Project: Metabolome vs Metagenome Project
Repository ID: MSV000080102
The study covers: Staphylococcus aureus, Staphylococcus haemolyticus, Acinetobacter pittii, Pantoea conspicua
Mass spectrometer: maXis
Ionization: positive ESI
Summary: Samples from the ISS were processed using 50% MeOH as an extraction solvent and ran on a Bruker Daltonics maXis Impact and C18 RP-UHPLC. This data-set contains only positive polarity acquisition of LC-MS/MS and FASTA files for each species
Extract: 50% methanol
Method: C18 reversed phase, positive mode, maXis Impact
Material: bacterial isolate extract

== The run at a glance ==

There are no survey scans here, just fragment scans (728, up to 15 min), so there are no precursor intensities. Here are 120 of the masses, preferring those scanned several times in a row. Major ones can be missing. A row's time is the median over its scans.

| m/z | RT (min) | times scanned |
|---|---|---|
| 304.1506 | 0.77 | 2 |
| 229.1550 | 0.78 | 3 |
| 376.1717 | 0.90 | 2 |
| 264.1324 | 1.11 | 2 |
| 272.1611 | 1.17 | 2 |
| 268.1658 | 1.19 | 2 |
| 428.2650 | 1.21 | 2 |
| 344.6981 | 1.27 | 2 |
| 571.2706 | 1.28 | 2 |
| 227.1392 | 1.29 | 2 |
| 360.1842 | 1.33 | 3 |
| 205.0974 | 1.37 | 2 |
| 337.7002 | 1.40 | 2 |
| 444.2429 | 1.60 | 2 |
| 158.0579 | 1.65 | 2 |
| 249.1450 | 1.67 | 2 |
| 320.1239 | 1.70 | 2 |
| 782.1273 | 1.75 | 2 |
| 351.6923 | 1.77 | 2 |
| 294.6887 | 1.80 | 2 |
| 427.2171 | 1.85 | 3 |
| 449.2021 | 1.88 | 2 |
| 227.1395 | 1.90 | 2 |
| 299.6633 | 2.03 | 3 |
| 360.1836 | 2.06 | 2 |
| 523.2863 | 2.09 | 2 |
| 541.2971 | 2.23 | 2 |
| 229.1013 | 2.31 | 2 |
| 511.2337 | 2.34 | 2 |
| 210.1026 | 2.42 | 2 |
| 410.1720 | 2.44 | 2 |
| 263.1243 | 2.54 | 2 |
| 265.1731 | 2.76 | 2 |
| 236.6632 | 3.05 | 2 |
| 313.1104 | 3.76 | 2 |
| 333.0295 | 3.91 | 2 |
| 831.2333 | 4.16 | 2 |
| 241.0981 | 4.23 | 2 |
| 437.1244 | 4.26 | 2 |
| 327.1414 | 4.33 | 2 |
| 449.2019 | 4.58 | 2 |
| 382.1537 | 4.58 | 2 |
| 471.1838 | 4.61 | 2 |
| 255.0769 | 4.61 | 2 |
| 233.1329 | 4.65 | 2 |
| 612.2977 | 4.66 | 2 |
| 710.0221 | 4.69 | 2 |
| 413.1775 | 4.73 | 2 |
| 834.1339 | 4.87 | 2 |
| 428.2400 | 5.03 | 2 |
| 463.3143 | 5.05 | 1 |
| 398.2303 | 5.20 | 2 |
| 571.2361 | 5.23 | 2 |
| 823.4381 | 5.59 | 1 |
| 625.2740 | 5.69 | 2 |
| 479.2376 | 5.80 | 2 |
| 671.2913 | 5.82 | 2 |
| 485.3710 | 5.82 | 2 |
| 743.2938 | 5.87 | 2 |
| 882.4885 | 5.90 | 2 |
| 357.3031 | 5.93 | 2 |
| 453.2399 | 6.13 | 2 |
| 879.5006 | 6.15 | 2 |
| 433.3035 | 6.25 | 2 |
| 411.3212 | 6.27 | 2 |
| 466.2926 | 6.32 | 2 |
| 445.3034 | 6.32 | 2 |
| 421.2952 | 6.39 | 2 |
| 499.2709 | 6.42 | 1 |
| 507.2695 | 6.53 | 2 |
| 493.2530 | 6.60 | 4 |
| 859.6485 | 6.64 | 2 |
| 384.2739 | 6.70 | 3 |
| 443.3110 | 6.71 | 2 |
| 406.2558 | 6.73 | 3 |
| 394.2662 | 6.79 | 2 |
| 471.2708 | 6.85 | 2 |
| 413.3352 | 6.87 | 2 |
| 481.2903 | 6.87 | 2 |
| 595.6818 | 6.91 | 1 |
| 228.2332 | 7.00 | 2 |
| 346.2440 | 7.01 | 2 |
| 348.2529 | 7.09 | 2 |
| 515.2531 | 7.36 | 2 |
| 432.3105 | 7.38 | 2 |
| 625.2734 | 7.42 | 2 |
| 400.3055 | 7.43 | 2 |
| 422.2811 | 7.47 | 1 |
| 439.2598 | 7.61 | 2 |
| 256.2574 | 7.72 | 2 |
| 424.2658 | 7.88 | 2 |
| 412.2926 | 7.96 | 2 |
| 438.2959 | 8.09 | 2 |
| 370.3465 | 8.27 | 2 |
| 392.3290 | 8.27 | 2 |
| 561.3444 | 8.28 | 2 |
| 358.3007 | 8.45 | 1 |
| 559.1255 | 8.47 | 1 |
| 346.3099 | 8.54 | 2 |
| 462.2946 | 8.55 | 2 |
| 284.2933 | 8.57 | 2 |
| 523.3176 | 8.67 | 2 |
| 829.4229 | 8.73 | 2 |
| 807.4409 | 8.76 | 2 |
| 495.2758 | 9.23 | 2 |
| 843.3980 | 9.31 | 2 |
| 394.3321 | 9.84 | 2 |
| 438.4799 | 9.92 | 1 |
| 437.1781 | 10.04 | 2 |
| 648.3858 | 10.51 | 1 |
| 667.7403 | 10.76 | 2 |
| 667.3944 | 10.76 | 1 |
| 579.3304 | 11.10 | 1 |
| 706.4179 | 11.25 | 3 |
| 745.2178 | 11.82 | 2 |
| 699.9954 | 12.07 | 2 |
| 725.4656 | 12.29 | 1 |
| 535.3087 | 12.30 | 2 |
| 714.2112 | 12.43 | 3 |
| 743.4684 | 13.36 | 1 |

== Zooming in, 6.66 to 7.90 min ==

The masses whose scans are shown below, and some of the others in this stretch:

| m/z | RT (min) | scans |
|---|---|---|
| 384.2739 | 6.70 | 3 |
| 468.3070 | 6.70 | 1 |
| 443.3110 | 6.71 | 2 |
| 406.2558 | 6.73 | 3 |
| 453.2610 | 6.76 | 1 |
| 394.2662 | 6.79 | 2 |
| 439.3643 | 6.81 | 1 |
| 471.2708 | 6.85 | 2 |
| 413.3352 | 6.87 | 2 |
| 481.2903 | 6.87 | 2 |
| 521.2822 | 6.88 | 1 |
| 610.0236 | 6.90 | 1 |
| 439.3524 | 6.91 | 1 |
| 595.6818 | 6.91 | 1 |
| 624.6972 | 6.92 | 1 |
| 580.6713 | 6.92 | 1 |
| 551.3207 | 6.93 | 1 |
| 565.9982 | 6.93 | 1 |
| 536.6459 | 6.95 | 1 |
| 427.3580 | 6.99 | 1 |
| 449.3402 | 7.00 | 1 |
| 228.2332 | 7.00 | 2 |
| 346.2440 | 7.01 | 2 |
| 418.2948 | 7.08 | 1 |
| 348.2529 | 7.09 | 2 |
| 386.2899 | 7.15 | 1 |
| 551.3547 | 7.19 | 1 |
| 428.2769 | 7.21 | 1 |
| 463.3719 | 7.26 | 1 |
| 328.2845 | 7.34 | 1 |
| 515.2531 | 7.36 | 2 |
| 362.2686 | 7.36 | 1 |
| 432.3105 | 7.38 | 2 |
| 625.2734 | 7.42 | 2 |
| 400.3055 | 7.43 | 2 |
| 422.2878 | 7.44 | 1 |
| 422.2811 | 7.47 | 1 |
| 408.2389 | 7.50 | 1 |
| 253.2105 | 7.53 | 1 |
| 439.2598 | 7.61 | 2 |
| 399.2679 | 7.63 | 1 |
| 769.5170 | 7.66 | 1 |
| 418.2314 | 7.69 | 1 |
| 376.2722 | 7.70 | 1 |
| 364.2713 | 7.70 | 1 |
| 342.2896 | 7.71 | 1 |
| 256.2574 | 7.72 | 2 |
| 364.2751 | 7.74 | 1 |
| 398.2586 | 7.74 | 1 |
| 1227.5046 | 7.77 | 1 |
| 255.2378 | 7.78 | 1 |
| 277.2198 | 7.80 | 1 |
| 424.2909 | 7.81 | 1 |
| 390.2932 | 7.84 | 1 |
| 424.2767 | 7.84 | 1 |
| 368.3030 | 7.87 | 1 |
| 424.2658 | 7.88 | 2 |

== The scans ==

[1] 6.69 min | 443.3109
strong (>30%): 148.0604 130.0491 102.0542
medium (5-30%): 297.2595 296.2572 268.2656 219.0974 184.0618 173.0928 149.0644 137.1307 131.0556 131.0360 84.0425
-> Likely formula C23H42N2O6 ([M+H]+, ion C23H43N2O6+). Confidence 0.81. Likely class: Carboxylic acids and derivatives.
Assigned peaks:
  m/z 296.2572 C18H34NO2+
  m/z 219.0974 C8H15N2O5+
  m/z 148.0604 C5H10NO4+
  m/z 130.0491 C5H8NO3+
  m/z 102.0542 C4H8NO2+

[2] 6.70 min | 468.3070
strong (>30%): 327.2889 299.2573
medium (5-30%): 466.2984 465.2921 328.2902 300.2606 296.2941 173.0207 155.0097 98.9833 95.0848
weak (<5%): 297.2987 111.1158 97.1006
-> LPE 17:0, C22H46NO7P, [M+H]+; lysophosphatidylethanolamine by its class-specific fragments.
Assigned peaks:
  m/z 327.2889 C20H39O3+
  m/z 299.2573 C18H35O3+
  m/z 296.2941 C19H38NO+
  m/z 173.0207 C3H10O6P+
  m/z 155.0097 C3H8O5P+
  m/z 98.9833 H4O4P+
  m/z 95.0848 C7H11+

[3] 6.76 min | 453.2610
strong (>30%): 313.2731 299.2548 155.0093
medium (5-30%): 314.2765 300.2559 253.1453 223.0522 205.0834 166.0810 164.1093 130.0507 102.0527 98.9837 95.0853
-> Best ion formula, uncertain: C21H42O8P+. A better scan would help confirm this.

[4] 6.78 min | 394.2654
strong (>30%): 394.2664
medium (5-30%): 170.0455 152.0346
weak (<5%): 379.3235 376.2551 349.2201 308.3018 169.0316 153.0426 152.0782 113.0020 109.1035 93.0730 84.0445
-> Precursor loses H2O to 376.2551. By mass alone: 84.0445 C4H6NO+.

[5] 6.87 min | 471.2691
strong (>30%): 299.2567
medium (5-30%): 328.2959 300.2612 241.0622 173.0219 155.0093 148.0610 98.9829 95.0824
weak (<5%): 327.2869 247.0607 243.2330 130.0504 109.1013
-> Lipid LPG 15:0 (C21H43O9P, [M+H]+); chains and positions are not fixed. Confidence 0.91.
Assigned peaks:
  m/z 327.2869 C20H39O3+
  m/z 299.2567 C18H35O3+
  m/z 241.0622 C11H14O4P+
  m/z 155.0093 C3H8O5P+
  m/z 98.9829 H4O4P+

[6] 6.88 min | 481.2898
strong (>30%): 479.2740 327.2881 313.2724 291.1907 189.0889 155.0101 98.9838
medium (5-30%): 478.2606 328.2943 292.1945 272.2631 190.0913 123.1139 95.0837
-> Unknown.

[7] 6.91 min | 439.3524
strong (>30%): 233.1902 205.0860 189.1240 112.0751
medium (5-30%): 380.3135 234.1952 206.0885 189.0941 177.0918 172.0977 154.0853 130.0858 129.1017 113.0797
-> Best ion formula, uncertain: C25H47N2O4+. Confidence 0.55.
Assigned peaks:
  m/z 380.3135 C23H42NO3+ (C2H5NO lost)
  m/z 233.1902 C16H25O+
  m/z 205.0860 C12H13O3+
  m/z 189.1240 C8H17N2O3+
  m/z 154.0853 C8H12NO2+
  m/z 130.0858 C6H12NO2+
  m/z 129.1017 C6H13N2O+
  m/z 112.0751 C6H10NO+

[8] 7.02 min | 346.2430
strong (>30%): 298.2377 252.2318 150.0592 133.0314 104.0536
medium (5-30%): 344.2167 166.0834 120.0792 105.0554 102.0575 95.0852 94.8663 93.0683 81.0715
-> Best ion formula, uncertain: C18H36NO3S+.

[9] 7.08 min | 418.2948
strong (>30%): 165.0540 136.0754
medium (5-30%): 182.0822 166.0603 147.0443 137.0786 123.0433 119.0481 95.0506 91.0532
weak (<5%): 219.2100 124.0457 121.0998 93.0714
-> Likely formula C25H39NO4 ([M+H]+, ion C25H40NO4+). Confidence 0.92. Likely class: Carboxylic acids and derivatives.
Assigned peaks:
  m/z 219.2100 C16H27+
  m/z 165.0540 C9H9O3+
  m/z 147.0443 C9H7O2+
  m/z 136.0754 C8H10NO+
  m/z 123.0433 C7H7O2+
  m/z 119.0481 C8H7O+
  m/z 91.0532 C7H7+

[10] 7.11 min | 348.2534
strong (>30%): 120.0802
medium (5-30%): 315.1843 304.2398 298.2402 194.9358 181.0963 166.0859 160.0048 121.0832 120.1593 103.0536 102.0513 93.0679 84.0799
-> Ion formula C21H34NO3+; adduct and structure open. Confidence 1.00. Likely class: Carboxylic acids and derivatives.
Assigned peaks:
  m/z 304.2398 C20H32O2+•
  m/z 166.0859 C9H12NO2+
  m/z 120.0802 C8H10N+
  m/z 103.0536 C8H7+
  m/z 84.0799 C5H10N+

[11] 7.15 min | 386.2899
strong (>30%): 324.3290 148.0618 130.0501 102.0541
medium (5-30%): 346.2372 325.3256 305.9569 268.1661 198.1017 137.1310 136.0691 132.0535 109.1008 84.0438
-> [M+H]+ of C21H39NO5; a weak lead is N-Palmitoyl glutamic acid, CCCCCCCCCCCCCCCC(=O)NC(CCC(=O)O)C(=O)O or something close to it. Confidence 0.58. Likely class: Carboxylic acids and derivatives.
Assigned peaks:
  m/z 130.0501 C5H8NO3+
  m/z 109.1008 C8H13+
  m/z 102.0541 C4H8NO2+
  m/z 84.0438 C4H6NO+
Ranked candidates for C21H39NO5 [M+H]+:
  N-Palmitoyl glutamic acid, CCCCCCCCCCCCCCCC(=O)NC(CCC(=O)O)C(=O)O: 0.45
  other: 0.55

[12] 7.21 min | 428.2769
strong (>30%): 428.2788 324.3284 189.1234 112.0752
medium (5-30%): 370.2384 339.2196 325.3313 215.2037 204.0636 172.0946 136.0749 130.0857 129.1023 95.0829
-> By mass alone: 129.1023 C6H13N2O+.

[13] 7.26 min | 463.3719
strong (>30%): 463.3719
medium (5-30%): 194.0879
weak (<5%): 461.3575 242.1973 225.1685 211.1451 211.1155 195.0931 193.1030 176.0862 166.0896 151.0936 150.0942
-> Ranked ion formulas (unconfirmed): C28H51N2OS+ 0.13.

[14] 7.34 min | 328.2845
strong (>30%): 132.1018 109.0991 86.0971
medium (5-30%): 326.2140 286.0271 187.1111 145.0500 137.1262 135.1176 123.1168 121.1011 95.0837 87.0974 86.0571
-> Ion formula C19H38NO3+; adduct and structure open. Confidence 1.00. Likely class: Carboxylic acids and derivatives.
Assigned peaks:
  m/z 132.1018 C6H14NO2+
  m/z 123.1168 C9H15+
  m/z 121.1011 C9H13+
  m/z 86.0971 C5H12N+
Ranked candidates for C19H37NO3 [M+H]+:
  4-methyl-2-(tridecanoylamino)pentanoic acid, CCCCCCCCCCCCC(=O)NC(CC(C)C)C(=O)O (in silico): 0.04
  other: 0.96

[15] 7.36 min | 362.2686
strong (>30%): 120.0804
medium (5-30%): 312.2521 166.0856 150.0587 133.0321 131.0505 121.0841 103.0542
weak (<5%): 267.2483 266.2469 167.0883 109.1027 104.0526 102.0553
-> Likely formula C22H35NO3 ([M+H]+, ion C22H36NO3+). Confidence 0.95. Likely class: Carboxylic acids and derivatives.
Assigned peaks:
  m/z 312.2521 C18H34NO3+ (C4H2 lost)
  m/z 166.0856 C9H12NO2+
  m/z 120.0804 C8H10N+
  m/z 103.0542 C8H7+
Ranked candidates for C22H35NO3 [M+H]+:
  3-phenyl-2-(tridecanoylamino)propanoic acid, CCCCCCCCCCCCC(=O)NC(Cc1ccccc1)C(=O)O (in silico): 0.07
  other: 0.93

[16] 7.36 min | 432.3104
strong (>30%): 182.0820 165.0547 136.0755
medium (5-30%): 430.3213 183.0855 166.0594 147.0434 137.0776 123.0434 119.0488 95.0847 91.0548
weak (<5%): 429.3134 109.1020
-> A weak lead: FA 17:1 amide of tyrosine, C26H41NO4, [M+H]+. Confidence 0.69.
Assigned peaks:
  m/z 165.0547 C9H9O3+
  m/z 147.0434 C9H7O2+
  m/z 136.0755 C8H10NO+
  m/z 123.0434 C7H7O2+
  m/z 119.0488 C8H7O+
  m/z 95.0847 C7H11+
  m/z 91.0548 C7H7+

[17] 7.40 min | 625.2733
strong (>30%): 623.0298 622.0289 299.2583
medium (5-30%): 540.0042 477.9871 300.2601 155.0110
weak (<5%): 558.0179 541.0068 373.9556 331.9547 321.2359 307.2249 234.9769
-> Likely formula C24H50O14P2 ([M+H]+, ion C24H51O14P2+). Some main peaks are unassigned, so the spectrum may be mixed.

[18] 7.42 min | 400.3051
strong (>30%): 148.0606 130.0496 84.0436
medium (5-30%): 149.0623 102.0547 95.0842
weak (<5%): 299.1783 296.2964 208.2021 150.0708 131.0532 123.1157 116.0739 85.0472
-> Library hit: CCCCCCCCCCCCCCCCC(=O)NC(CCC(=O)O)C(=O)O; C22H41NO5; [M+H]+. The spectrum does not place double bonds or branches.
Assigned peaks:
  m/z 148.0606 C5H10NO4+
  m/z 130.0496 C5H8NO3+
  m/z 123.1157 C9H15+
  m/z 102.0547 C4H8NO2+
  m/z 84.0436 C4H6NO+

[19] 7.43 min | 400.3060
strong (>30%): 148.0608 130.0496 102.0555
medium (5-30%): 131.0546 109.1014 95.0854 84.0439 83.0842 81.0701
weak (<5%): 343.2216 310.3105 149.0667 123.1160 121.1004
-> C22H41NO5, [M+H]+, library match (level 2). SMILES CCCCCCCCCCCCCCCCC(=O)NC(CCC(=O)O)C(=O)O The spectrum does not place double bonds or branches.
Assigned peaks:
  m/z 148.0608 C5H10NO4+
  m/z 130.0496 C5H8NO3+
  m/z 123.1160 C9H15+
  m/z 109.1014 C8H13+
  m/z 102.0555 C4H8NO2+
  m/z 95.0854 C7H11+
  m/z 84.0439 C4H6NO+
  m/z 81.0701 C6H9+

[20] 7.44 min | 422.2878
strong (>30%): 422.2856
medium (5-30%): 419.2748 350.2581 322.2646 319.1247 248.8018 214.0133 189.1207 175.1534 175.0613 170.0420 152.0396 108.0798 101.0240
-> Elutes with scan 18, and together they fit one molecule, C22H41NO5, as [M+H]+ there and [M+Na]+ here. The ion is then C22H41NNaO5+.

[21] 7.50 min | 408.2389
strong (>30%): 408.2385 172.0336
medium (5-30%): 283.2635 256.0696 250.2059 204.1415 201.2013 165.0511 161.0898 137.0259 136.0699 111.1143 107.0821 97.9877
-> Unknown.

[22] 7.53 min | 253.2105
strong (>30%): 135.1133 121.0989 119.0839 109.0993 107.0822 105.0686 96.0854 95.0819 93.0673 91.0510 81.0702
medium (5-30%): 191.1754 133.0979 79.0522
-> Not annotated.

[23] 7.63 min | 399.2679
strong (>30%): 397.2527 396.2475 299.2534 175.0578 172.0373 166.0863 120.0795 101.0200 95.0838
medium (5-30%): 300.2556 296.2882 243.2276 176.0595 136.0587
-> No annotation.

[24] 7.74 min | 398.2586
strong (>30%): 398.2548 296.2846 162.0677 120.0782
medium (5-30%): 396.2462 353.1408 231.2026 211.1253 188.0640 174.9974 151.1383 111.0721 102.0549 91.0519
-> By mass alone: 102.0549 C4H8NO2+.

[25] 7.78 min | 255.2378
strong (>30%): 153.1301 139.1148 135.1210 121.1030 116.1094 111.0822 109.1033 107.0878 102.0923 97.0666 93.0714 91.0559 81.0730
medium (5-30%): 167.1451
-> No annotation.

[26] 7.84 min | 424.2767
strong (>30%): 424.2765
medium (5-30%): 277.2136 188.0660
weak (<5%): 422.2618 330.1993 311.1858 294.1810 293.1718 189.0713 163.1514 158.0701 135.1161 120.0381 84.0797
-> By mass alone: 158.0701 C9H8N3+, 135.1161 C10H15+, 84.0797 C5H10N+.

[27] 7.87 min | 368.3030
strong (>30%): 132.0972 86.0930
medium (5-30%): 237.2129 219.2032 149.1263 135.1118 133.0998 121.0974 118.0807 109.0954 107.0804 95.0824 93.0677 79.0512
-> By mass alone: 135.1118 C5H15N2O2+, 107.0804 C3H11N2O2+.

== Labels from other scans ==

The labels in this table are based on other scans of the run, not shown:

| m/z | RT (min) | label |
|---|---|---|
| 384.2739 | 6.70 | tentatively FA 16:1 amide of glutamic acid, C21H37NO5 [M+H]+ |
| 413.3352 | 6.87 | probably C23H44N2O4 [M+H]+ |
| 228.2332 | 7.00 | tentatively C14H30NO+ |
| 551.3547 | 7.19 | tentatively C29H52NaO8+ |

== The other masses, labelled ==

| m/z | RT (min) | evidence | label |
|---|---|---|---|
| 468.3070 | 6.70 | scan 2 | LPE 17:0, C22H46NO7P [M+H]+ |
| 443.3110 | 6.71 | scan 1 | probably C23H42N2O6 [M+H]+ |
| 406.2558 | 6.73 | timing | probably [M+Na]+ of the molecule that gives 384.2739 (tentatively FA 16:1 amide of glutamic acid) |
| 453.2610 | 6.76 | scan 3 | tentatively C21H42O8P+ |
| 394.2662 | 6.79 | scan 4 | no label |
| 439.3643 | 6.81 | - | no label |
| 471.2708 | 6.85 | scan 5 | LPG 15:0, C21H43O9P [M+H]+ |
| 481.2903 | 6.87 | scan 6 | no label |
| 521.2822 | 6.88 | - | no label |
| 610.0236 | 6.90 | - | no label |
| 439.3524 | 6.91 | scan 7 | tentatively C25H47N2O4+ |
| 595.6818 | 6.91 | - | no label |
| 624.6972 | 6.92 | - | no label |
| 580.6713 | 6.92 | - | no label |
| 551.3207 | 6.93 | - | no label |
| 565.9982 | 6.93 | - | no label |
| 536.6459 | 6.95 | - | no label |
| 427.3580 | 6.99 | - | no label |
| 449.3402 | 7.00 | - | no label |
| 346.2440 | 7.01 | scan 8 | tentatively C18H36NO3S+ |
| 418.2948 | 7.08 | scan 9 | probably C25H39NO4 [M+H]+ |
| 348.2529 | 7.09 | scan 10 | C21H34NO3+ |
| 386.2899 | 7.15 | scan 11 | tentatively N-Palmitoyl glutamic acid or an isomer, C21H39NO5 [M+H]+ |
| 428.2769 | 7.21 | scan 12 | no label |
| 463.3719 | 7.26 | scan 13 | no label |
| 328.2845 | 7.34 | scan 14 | C19H38NO3+ |
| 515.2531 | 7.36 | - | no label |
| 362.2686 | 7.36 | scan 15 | probably C22H35NO3 [M+H]+ |
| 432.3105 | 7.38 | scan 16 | tentatively FA 17:1 amide of tyrosine, C26H41NO4 [M+H]+ |
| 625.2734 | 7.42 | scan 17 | probably C24H50O14P2 [M+H]+ (the spectrum may be mixed) |
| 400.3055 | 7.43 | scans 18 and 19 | putatively CCCCCCCCCCCCCCCCC(=O)NC(CCC(=O)O)C(=O)O or an isomer, C22H41NO5 [M+H]+ |
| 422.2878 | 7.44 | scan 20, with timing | probably [M+Na]+ of the molecule that gives 400.3055 (putatively CCCCCCCCCCCCCCCCC(=O)NC(CCC(=O)O)C(=O)O or an isomer) |
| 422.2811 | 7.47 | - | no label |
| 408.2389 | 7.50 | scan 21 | no label |
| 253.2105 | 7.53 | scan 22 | no label |
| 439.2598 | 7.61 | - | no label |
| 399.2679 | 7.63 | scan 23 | no label |
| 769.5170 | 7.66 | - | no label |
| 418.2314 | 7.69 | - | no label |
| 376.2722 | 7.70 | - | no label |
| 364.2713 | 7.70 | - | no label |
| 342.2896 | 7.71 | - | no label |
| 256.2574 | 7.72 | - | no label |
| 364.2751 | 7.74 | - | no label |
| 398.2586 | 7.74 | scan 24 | no label |
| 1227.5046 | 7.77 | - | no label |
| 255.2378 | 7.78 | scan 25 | no label |
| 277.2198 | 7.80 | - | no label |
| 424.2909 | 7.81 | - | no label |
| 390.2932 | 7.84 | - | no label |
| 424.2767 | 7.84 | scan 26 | no label |
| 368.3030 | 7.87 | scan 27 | no label |
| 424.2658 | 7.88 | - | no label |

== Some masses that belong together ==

- At 6.70 min, 2 masses probably come from one molecule, tentatively FA 16:1 amide of glutamic acid (C21H37NO5): 384.2739 [M+H]+ and 406.2558 [M+Na]+.
- At 7.43 min, 2 masses probably come from one molecule, putatively CCCCCCCCCCCCCCCCC(=O)NC(CCC(=O)O)C(=O)O or an isomer (C22H41NO5): 400.3055 [M+H]+ and 422.2878 [M+Na]+.